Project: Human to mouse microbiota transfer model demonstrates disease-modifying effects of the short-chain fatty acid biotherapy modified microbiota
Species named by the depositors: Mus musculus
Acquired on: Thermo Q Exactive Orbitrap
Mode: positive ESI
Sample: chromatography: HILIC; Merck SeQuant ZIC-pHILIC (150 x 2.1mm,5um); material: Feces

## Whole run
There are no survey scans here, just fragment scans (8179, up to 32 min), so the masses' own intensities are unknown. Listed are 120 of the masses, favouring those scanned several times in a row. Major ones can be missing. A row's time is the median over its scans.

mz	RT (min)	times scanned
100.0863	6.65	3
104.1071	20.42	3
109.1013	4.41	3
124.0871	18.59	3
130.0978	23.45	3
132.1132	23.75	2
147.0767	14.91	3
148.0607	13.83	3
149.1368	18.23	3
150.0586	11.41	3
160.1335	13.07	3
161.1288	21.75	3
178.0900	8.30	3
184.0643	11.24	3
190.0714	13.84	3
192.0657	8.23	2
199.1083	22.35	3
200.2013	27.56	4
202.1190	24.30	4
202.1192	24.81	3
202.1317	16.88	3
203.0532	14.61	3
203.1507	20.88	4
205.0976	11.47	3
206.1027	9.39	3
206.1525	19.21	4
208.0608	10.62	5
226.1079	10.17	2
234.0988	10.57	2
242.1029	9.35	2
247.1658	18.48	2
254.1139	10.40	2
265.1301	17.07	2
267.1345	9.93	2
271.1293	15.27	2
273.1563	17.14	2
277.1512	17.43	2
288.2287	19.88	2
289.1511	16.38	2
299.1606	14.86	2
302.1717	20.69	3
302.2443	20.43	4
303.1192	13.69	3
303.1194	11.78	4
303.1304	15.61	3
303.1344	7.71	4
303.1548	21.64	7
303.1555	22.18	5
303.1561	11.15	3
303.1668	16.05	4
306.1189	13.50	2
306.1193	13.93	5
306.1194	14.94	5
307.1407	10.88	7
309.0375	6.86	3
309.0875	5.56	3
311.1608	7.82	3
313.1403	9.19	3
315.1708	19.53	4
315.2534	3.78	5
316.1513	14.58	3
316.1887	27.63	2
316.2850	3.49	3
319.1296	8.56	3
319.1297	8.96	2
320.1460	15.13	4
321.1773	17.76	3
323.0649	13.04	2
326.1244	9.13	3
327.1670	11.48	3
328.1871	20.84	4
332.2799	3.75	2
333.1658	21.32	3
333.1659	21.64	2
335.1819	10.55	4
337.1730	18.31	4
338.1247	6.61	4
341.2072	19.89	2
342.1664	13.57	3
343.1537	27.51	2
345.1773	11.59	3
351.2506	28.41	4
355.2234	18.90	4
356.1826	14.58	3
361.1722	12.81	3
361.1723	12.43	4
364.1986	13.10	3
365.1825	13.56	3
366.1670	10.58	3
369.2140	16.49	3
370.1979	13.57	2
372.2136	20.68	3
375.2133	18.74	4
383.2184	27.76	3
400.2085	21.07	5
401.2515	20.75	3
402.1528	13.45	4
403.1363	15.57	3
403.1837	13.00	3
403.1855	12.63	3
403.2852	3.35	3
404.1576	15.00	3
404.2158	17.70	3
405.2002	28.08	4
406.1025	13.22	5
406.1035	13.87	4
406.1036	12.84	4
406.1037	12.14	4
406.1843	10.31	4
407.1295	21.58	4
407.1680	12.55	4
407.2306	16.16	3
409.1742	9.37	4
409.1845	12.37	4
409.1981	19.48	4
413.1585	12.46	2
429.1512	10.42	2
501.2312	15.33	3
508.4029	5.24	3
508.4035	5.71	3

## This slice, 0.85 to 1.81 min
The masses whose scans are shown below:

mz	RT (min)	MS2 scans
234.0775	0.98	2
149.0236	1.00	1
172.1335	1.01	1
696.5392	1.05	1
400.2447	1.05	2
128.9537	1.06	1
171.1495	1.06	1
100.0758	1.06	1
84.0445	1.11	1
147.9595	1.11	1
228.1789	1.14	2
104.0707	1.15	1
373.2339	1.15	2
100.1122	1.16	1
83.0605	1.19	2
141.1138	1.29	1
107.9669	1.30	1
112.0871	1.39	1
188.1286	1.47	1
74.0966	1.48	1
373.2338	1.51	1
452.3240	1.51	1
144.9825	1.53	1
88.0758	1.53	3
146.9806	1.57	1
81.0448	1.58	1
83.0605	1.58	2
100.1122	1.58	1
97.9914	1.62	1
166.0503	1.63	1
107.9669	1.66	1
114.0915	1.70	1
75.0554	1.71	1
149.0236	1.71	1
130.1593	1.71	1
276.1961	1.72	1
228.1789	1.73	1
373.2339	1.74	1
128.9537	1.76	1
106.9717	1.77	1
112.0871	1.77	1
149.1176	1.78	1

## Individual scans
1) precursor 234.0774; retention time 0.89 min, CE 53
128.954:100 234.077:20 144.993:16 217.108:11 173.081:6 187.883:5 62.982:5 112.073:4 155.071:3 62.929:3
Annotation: Best ion formula, uncertain: C7H17NNaO4S+. Some main peaks are unassigned, so the spectrum may be mixed.

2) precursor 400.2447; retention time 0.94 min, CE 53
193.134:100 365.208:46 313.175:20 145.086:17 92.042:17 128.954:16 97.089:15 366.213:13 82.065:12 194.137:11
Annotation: Ion C19H34N3O6+, likely [M+NH4]+ of C19H30N2O6; structure open.
Annotated peaks:
  82.065 C5H8N+
  145.086 C7H13O3+
  193.134 C11H17N2O+
  365.208 C19H29N2O5+ (H2O + NH3 lost)

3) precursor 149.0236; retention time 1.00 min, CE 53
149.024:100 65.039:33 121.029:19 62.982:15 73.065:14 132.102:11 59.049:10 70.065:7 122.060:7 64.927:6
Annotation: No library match. Formula: undetermined. Neutral losses: CO to 121.029. Fragments with one fitting formula: 70.065 C4H8N+. The spectrum may be mixed.

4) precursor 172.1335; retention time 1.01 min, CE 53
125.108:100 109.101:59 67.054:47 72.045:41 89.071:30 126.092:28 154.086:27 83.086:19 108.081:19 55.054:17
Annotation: Best ion formula, uncertain: C9H18NO2+.
Candidates for C9H17NO2 [M+H]+, with the chance of each:
  gabapentin, NCC1(CC(=O)O)CCCCC1 0.26
  not listed 0.74
Annotated peaks:
  55.054 C4H7+
  67.054 C5H7+
  72.045 C3H6NO+
  83.086 C6H11+ (C3H7NO2 lost)
  108.081 C7H10N+
  109.101 C8H13+ (CH5NO2 lost)
  126.092 C7H12NO+ (C2H6O lost)

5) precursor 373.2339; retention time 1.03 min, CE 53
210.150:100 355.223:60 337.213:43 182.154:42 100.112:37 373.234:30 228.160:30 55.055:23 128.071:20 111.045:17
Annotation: Tentatively O=C(O)CCCCC(=O)NCCCCCCNC(=O)CCCCC(=O)O or a related isomer (C18H32N2O6, [M+H]+).
Candidates for C18H32N2O6 [M+H]+, with the chance of each:
  O=C(O)CCCCC(=O)NCCCCCCNC(=O)CCCCC(=O)O 0.44
  not listed 0.56
Annotated peaks:
  55.055 C4H7+
  100.112 C6H14N+
  111.045 C6H7O2+
  128.071 C6H10NO2+
  182.154 C11H20NO+
  210.150 C12H20NO2+
  228.160 C12H22NO3+
  337.213 C18H29N2O4+ (2 H2O lost)
  355.223 C18H31N2O5+ (H2O lost)
  373.234 precursor

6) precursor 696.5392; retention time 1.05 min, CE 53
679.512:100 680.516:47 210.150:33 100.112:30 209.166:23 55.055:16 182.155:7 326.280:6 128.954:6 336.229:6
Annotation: Tentatively O=C1CCCCC(=O)NCCCCCCNC(=O)CCCCC(=O)NCCCCCCNC(=O)CCCCC(=O)NCCCCCCN1 or a related isomer (C36H66N6O6, [M+NH4]+).
Candidates for C36H66N6O6 [M+NH4]+, with the chance of each:
  O=C1CCCCC(=O)NCCCCCCNC(=O)CCCCC(=O)NCCCCCCNC(=O)CCCCC(=O)NCCCCCCN1 0.35
  not listed 0.65
Annotated peaks:
  55.055 C4H7+
  100.112 C6H14N+
  182.155 C11H20NO+
  209.166 C12H21N2O+
  210.150 C12H20NO2+
  326.280 C18H36N3O2+
  336.229 C18H30N3O3+
  679.512 C36H67N6O6+ (NH3 lost)

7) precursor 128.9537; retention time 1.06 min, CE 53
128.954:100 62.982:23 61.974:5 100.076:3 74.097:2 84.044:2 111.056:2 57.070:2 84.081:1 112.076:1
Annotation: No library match. Formula: undetermined.

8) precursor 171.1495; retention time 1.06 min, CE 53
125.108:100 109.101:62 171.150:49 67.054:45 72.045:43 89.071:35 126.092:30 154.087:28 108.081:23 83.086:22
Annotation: Best ion formula, uncertain: C9H19N2O+. The spectrum may be mixed.
Annotated peaks:
  67.054 C5H7+
  72.045 C3H6NO+ (C6H13N lost)
  83.086 C6H11+ (C3H8N2O lost)
  89.071 C3H9N2O+ (C6H10 lost)
  108.081 C7H10N+
  109.101 C8H13+ (CH6N2O lost)
  125.108 C7H13N2+ (C2H6O lost)
  126.092 C7H12NO+ (C2H7N lost)
  171.150 precursor

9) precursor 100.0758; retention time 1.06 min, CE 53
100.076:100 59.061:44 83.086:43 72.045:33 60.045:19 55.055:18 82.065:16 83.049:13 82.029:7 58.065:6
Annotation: Ion C5H10NO+, likely [M+H]+ of C5H9NO; structure open. The spectrum may be mixed.
Annotated peaks:
  55.055 C4H7+ (CH3NO lost)
  58.065 C3H8N+ (C2H2O lost)
  60.045 C2H6NO+ (C3H4 lost)
  72.045 C3H6NO+ (C2H4 lost)
  82.065 C5H8N+ (H2O lost)
  83.049 C5H7O+ (NH3 lost)
  100.076 precursor

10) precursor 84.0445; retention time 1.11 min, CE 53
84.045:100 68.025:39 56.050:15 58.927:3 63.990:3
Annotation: Best ion formula, uncertain: C4H6NO+.

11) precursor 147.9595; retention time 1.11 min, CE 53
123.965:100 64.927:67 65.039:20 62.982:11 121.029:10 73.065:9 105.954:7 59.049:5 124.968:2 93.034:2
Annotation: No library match. Formula: undetermined.

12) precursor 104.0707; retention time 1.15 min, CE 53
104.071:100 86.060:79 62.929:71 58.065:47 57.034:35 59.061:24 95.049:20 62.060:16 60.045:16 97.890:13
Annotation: Ion C4H10NO2+, likely [M+H]+ of C4H9NO2; structure open.
Annotated peaks:
  57.034 C3H5O+ (CH5NO lost)
  58.065 C3H8N+ (CH2O2 lost)
  60.045 C2H6NO+ (C2H4O lost)
  62.060 C2H8NO+ (C2H2O lost)
  86.060 C4H8NO+ (H2O lost)
  104.071 precursor

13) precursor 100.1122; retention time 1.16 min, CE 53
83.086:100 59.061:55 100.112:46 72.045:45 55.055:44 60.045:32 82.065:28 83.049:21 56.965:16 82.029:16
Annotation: Best ion formula, uncertain: C6H14N+. This spectrum alone may not be enough to confirm it. The spectrum may be mixed.

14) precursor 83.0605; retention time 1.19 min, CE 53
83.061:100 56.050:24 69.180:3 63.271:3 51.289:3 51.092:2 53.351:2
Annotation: Ion C4H7N2+, likely [M+H]+ of C4H6N2; structure open. This scan alone may not settle the call.
Candidates for C4H6N2 [M+H]+, with the chance of each:
  Fomepizole, Cc1cn[nH]c1 0.31
  4-methylimidazole, Cc1cnc[nH]1 0.04
  1-Methylimidazole, Cn1ccnc1 0.03
  not listed 0.62
Annotated peaks:
  56.050 C3H6N+ (HCN lost)
  83.061 precursor

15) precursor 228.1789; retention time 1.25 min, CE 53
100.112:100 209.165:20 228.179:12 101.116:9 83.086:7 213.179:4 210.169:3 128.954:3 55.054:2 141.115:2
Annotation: Tentatively 1,8-diazacyclotetradecane-2,7-dione, O=C1CCCCC(=O)NCCCCCCN1 (C12H22N2O2, [M+H]+). The selected precursor is its M+1 isotope peak.

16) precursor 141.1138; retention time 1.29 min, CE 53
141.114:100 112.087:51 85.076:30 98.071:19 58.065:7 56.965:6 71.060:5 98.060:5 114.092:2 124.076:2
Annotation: C6H12N4, [M+H]+: Methenamine or an isomer (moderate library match). C1N2CN3CN1CN(C2)C3.
Annotated peaks:
  58.065 C3H8N+ (C3H5N3 lost)
  71.060 C3H7N2+ (C3H6N2 lost)
  85.076 C4H9N2+ (C2H4N2 lost)
  98.071 C4H8N3+ (C2H5N lost)
  112.087 C5H10N3+ (CH3N lost)
  141.114 precursor

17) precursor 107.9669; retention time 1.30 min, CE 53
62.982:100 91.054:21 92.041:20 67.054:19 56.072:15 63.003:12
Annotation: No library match. Formula: undetermined.

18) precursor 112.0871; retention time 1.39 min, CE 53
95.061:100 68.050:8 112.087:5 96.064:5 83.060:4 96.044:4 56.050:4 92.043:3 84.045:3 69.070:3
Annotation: [M+H]+ of C5H9N3: Histamine, NCCc1c[nH]cn1, or an isomer much like it.
Candidates for C5H9N3 [M+H]+, with the chance of each:
  Histamine, NCCc1c[nH]cn1 0.47
  not listed 0.53
Annotated peaks:
  68.050 C4H6N+ (CH4N2 lost)
  83.060 C4H7N2+ (CH3N lost)
  95.061 C5H7N2+ (NH3 lost)
  112.087 precursor

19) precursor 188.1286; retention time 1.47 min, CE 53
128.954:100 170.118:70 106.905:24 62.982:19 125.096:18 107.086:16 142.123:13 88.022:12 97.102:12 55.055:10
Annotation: The ion is C9H18NO3+. Some main peaks are unassigned, so the spectrum may be mixed.

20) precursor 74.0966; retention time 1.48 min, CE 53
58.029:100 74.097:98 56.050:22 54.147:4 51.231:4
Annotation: Best ion formula, uncertain: C4H12N+.

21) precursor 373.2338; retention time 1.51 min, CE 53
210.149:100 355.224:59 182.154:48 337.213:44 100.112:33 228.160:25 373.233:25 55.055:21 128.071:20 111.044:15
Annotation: Tentatively O=C(O)CCCCC(=O)NCCCCCCNC(=O)CCCCC(=O)O or a related isomer (C18H32N2O6, [M+H]+).
Candidates for C18H32N2O6 [M+H]+, with the chance of each:
  O=C(O)CCCCC(=O)NCCCCCCNC(=O)CCCCC(=O)O 0.45
  not listed 0.55
Annotated peaks:
  55.055 C4H7+
  100.112 C6H14N+
  111.044 C6H7O2+
  128.071 C6H10NO2+
  182.154 C11H20NO+
  210.149 C12H20NO2+
  228.160 C12H22NO3+
  337.213 C18H29N2O4+ (2 H2O lost)
  355.224 C18H31N2O5+ (H2O lost)
  373.233 precursor

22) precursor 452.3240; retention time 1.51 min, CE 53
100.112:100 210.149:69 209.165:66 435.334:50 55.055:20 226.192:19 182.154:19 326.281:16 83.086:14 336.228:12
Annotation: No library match. Formula: undetermined. Fragments with one fitting formula: 100.112 C6H14N+, 83.086 C6H11+, 55.055 C4H7+.

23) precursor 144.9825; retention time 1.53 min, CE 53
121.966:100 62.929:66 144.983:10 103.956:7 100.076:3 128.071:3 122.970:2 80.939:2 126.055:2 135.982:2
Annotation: Reads as inorganic or metal-containing ion.

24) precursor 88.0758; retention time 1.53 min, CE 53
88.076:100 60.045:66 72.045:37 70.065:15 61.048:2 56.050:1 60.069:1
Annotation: Ion C4H10NO+, likely [M+H]+ of C4H9NO; structure open.
Candidates for C4H9NO [M+H]+, with the chance of each:
  N-ethylacetamide, CCNC(C)=O 0.26
  Butyramide, CCCC(N)=O 0.08
  not listed 0.66
Annotated peaks:
  60.045 C2H6NO+ (C2H4 lost)
  70.065 C4H8N+ (H2O lost)
  72.045 C3H6NO+ (CH4 lost)
  88.076 precursor

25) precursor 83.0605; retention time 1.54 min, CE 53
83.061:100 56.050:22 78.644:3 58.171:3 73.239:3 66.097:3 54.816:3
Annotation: Ion C4H7N2+, likely [M+H]+ of C4H6N2; structure open. This scan alone may not settle the call.
Candidates for C4H6N2 [M+H]+, with the chance of each:
  Fomepizole, Cc1cn[nH]c1 0.31
  4-methylimidazole, Cc1cnc[nH]1 0.04
  1-Methylimidazole, Cn1ccnc1 0.03
  not listed 0.62
Annotated peaks:
  56.050 C3H6N+ (HCN lost)
  83.061 precursor

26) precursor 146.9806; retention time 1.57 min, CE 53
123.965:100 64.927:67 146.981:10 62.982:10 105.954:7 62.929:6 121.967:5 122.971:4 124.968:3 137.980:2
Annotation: Reads as inorganic or metal-containing ion.

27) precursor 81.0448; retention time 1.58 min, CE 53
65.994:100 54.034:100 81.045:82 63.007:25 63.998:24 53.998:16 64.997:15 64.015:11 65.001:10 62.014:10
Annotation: Ion C4H5N2+, likely [M+H]+ of C4H4N2; structure open.

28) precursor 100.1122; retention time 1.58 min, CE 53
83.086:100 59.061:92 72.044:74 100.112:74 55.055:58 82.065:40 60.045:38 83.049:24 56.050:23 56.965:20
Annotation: Best ion formula, uncertain: C6H14N+. This spectrum alone may not be enough to confirm it. The spectrum may be mixed.

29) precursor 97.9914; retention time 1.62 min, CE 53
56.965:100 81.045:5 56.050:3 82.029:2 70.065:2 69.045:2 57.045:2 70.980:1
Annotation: Reads as inorganic or metal-containing ion.

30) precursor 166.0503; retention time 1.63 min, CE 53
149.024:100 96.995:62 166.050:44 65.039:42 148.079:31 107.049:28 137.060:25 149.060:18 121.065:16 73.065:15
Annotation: Ion C8H8NO3+, likely [M+H]+ of C8H7NO3; structure open. The spectrum may be mixed.
Annotated peaks:
  65.039 C5H5+
  107.049 C7H7O+ (CHNO2 lost)
  149.024 C8H5O3+ (NH3 lost)
  166.050 precursor

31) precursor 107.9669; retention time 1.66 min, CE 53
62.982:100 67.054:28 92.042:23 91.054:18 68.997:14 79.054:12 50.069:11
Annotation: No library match. Formula: undetermined.

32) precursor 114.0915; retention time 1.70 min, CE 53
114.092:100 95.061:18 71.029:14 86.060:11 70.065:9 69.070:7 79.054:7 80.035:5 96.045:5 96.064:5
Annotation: The ion is C6H12NO+.

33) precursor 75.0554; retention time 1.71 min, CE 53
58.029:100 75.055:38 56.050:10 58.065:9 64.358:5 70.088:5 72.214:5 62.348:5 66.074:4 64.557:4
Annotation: Ion C2H7N2O+, likely [M+H]+ of C2H6N2O; structure open.
Candidates for C2H6N2O [M+H]+, with the chance of each:
  Acethydrazide, CC(=O)NN 0.16
  Glycinamide, NCC(N)=O 0.05
  Methylurea, CNC(N)=O 0.04
  not listed 0.75
Annotated peaks:
  58.029 C2H4NO+ (NH3 lost)
  75.055 precursor

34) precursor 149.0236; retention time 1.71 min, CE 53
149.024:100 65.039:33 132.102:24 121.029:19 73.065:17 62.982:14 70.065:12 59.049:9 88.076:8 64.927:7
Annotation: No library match. Formula: undetermined. Neutral losses: CO to 121.029. Fragments with one fitting formula: 70.065 C4H8N+.

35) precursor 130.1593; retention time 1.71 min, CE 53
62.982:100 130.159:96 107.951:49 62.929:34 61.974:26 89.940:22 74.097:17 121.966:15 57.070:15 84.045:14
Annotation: Best ion formula, uncertain: C8H20N+. The spectrum may be mixed.

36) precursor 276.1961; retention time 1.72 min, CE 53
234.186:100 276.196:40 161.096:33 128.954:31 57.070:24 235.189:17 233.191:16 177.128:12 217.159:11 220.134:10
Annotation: Ion C17H26NO2+, likely [M+H]+ of C17H25NO2; structure open.
Annotated peaks:
  57.070 C4H9+
  161.096 C11H13O+
  177.128 C12H17O+ (C5H9NO lost)
  217.159 C15H21O+ (C2H5NO lost)
  220.134 C13H18NO2+ (C4H8 lost)
  233.191 C16H25O+ (HNCO lost)
  234.186 C15H24NO+ (C2H2O lost)
  276.196 precursor

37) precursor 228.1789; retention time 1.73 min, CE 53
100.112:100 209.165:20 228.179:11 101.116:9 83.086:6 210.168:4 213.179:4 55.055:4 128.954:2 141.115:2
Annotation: Tentatively 1,8-diazacyclotetradecane-2,7-dione, O=C1CCCCC(=O)NCCCCCCN1 (C12H22N2O2, [M+H]+). The selected precursor is its M+1 isotope peak.

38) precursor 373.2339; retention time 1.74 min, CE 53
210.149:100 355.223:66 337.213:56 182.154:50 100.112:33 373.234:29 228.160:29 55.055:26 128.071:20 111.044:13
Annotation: Tentatively O=C(O)CCCCC(=O)NCCCCCCNC(=O)CCCCC(=O)O or a related isomer (C18H32N2O6, [M+H]+).
Candidates for C18H32N2O6 [M+H]+, with the chance of each:
  O=C(O)CCCCC(=O)NCCCCCCNC(=O)CCCCC(=O)O 0.44
  not listed 0.56
Annotated peaks:
  55.055 C4H7+
  100.112 C6H14N+
  111.044 C6H7O2+
  128.071 C6H10NO2+
  182.154 C11H20NO+
  210.149 C12H20NO2+
  228.160 C12H22NO3+
  337.213 C18H29N2O4+ (2 H2O lost)
  355.223 C18H31N2O5+ (H2O lost)
  373.234 precursor

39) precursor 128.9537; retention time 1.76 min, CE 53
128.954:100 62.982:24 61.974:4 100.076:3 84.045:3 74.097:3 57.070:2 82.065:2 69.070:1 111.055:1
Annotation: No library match. Formula: undetermined.

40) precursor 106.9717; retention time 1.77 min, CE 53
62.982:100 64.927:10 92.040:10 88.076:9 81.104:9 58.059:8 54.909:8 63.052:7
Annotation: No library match. Formula: undetermined. Neutral losses: CO2 to 62.982.

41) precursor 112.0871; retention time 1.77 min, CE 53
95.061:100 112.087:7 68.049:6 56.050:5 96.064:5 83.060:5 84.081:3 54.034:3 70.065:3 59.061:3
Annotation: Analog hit: 1-Methylhistamine | Cn1cnc(CCN)c1 | [M+H]+ | delta -14.0157 | -CH2. 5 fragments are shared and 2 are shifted. That gives C5H9N3 ([M+H]+). The scaffold is a hypothesis.
Annotated peaks:
  54.034 C3H4N+ (C2H6N2 lost)
  56.050 C3H6N+ (C2H4N2 lost)
  68.049 C4H6N+ (CH4N2 lost)
  83.060 C4H7N2+ (CH3N lost)
  95.061 C5H7N2+ (NH3 lost)
  112.087 precursor

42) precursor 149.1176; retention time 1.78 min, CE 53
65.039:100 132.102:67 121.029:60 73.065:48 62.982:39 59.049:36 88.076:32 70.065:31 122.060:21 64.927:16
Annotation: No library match. Formula: undetermined. Fragments with one fitting formula: 88.076 C4H10NO+, 73.065 C4H9O+, 70.065 C4H8N+, 59.049 C3H7O+. The spectrum may be mixed.

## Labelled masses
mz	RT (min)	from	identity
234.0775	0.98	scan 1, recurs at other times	tentatively C7H17NNaO4S+ (the spectrum may be mixed) (perhaps background, or a peak's tail)
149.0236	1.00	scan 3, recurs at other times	unknown (perhaps background, or a peak's tail)
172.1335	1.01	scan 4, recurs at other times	tentatively C9H18NO2+ (perhaps background, or a peak's tail)
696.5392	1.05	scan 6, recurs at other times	tentatively O=C1CCCCC(=O)NCCCCCCNC(=O)CCCCC(=O)NCCCCCCNC(=O)CCCCC(=O)NCCCCCCN1 or an isomer, C36H66N6O6 [M+NH4]+, usually a lab contaminant (perhaps background, or a peak's tail)
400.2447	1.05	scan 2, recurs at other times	probably C19H30N2O6 [M+NH4]+ (perhaps background, or a peak's tail)
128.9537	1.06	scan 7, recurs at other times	unknown (perhaps background, or a peak's tail)
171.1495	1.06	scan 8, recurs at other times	tentatively C9H19N2O+ (the spectrum may be mixed) (perhaps background, or a peak's tail)
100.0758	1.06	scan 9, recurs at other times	probably C5H9NO [M+H]+ (the spectrum may be mixed) (perhaps background, or a peak's tail)
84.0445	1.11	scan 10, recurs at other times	tentatively C4H6NO+ (perhaps background, or a peak's tail)
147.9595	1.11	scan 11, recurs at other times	unknown (perhaps background, or a peak's tail)
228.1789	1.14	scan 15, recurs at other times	perhaps an isotope peak of C12H23N2O2+ (perhaps background, or a peak's tail)
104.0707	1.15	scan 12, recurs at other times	probably C4H9NO2 [M+H]+ (perhaps background, or a peak's tail)
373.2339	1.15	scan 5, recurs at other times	tentatively O=C(O)CCCCC(=O)NCCCCCCNC(=O)CCCCC(=O)O or an isomer, C18H32N2O6 [M+H]+, usually a lab contaminant (perhaps background, or a peak's tail)
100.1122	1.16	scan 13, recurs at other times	tentatively C6H14N+ (the spectrum may be mixed) (perhaps background, or a peak's tail)
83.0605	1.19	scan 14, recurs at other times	probably C4H6N2 [M+H]+ (perhaps background, or a peak's tail)
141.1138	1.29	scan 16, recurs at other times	tentatively Methenamine or an isomer, C6H12N4 [M+H]+, usually a lab contaminant (perhaps background, or a peak's tail)
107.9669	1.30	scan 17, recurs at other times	unknown (perhaps background, or a peak's tail)
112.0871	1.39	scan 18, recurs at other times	Histamine or an isomer, C5H9N3 [M+H]+ (perhaps background, or a peak's tail)
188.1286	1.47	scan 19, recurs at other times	probably C9H18NO3+ (the spectrum may be mixed) (perhaps background, or a peak's tail)
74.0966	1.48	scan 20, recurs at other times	tentatively C4H12N+ (perhaps background, or a peak's tail)
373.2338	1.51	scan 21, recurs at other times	tentatively O=C(O)CCCCC(=O)NCCCCCCNC(=O)CCCCC(=O)O or an isomer, C18H32N2O6 [M+H]+, usually a lab contaminant (perhaps background, or a peak's tail)
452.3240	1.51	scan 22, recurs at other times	unknown (perhaps background, or a peak's tail)
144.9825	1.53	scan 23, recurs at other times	probably an inorganic or metal-containing ion (perhaps background, or a peak's tail)
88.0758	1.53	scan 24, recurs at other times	probably C4H9NO [M+H]+ (perhaps background, or a peak's tail)
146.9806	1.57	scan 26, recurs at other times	probably an inorganic or metal-containing ion (perhaps background, or a peak's tail)
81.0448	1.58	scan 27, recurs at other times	probably C4H4N2 [M+H]+ (perhaps background, or a peak's tail)
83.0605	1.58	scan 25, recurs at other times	probably C4H6N2 [M+H]+ (perhaps background, or a peak's tail)
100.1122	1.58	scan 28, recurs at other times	tentatively C6H14N+ (the spectrum may be mixed) (perhaps background, or a peak's tail)
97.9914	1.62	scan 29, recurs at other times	probably an inorganic or metal-containing ion (perhaps background, or a peak's tail)
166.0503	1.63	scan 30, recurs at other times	probably C8H7NO3 [M+H]+ (the spectrum may be mixed) (perhaps background, or a peak's tail)
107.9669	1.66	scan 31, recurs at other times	unknown (perhaps background, or a peak's tail)
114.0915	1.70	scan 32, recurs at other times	probably C6H12NO+ (perhaps background, or a peak's tail)
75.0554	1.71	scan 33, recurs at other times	probably C2H6N2O [M+H]+ (perhaps background, or a peak's tail)
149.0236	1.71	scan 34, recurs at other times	unknown (perhaps background, or a peak's tail)
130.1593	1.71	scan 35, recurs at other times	tentatively C8H20N+ (the spectrum may be mixed) (perhaps background, or a peak's tail)
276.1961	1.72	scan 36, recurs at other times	probably C17H25NO2 [M+H]+ (perhaps background, or a peak's tail)
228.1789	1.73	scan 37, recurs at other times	perhaps an isotope peak of C12H23N2O2+ (perhaps background, or a peak's tail)
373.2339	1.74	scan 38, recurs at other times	tentatively O=C(O)CCCCC(=O)NCCCCCCNC(=O)CCCCC(=O)O or an isomer, C18H32N2O6 [M+H]+, usually a lab contaminant (perhaps background, or a peak's tail)
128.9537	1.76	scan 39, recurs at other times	unknown (perhaps background, or a peak's tail)
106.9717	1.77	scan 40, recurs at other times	unknown (perhaps background, or a peak's tail)
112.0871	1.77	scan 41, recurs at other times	probably C5H9N3 [M+H]+ (perhaps background, or a peak's tail)
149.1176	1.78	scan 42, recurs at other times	unknown (perhaps background, or a peak's tail)